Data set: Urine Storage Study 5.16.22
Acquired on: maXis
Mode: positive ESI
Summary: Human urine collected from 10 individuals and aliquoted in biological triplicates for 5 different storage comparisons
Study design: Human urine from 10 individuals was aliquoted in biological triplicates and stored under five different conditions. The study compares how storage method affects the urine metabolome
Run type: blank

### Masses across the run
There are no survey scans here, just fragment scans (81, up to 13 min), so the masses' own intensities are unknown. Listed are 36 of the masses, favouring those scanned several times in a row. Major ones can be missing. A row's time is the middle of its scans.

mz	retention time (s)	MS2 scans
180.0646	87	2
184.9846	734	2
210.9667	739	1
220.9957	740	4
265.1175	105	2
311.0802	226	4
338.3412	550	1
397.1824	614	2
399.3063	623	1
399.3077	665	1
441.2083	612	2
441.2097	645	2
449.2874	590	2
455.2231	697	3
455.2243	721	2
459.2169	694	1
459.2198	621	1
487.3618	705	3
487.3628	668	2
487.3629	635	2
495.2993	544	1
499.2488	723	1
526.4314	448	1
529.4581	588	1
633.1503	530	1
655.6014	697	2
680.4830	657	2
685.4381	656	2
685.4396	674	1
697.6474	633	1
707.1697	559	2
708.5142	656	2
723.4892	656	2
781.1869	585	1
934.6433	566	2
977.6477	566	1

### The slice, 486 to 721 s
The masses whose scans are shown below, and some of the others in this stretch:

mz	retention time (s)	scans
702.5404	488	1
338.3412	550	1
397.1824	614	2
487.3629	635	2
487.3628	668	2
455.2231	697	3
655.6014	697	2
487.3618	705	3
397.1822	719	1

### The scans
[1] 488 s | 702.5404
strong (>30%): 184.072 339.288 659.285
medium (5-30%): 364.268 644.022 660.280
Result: Ion formula C39H77NO7P+; adduct and structure open. Confidence 0.99. Class: Glycerophospholipids.
Fragment ions:
339.288 = C21H39O3+
184.072 = C5H15NO4P+

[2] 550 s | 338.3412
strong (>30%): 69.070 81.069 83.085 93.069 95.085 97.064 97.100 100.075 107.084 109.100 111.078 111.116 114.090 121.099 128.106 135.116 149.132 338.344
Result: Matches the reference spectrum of FA 22:1 amide: C22H43NO, ion [M+H]+. Belongs to fatty acid amide.
Fragment ions:
338.344 = C22H44NO+ precursor
149.132 = C11H17+
135.116 = C10H15+
128.106 = C7H14NO+
121.099 = C9H13+
114.090 = C6H12NO+
111.116 = C8H15+
109.100 = C8H13+
107.084 = C8H11+
100.075 = C5H10NO+
97.100 = C7H13+
97.064 = C6H9O+
95.085 = C7H11+
93.069 = C7H9+
83.085 = C6H11+
81.069 = C6H9+
69.070 = C5H9+

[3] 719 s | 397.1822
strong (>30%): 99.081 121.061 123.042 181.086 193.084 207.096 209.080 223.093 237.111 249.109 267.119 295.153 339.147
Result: C18H30NaO8+; most likely C18H30O8 as [M+Na]+. No structure assigned. Confidence 0.93.
Fragment ions:
267.119 = C12H20NaO5+
249.109 = C12H18NaO4+
223.093 = C10H16NaO4+
181.086 = C10H13O3+
99.081 = C6H11O+

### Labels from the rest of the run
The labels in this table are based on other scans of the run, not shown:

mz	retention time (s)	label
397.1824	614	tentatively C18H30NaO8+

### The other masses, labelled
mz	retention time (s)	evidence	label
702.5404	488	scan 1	C39H77NO7P+
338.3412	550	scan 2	putatively FA 22:1 amide, C22H43NO [M+H]+, usually a lab contaminant
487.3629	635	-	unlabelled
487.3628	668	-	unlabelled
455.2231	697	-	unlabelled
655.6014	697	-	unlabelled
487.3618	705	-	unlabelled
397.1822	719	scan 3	probably C18H30O8 [M+Na]+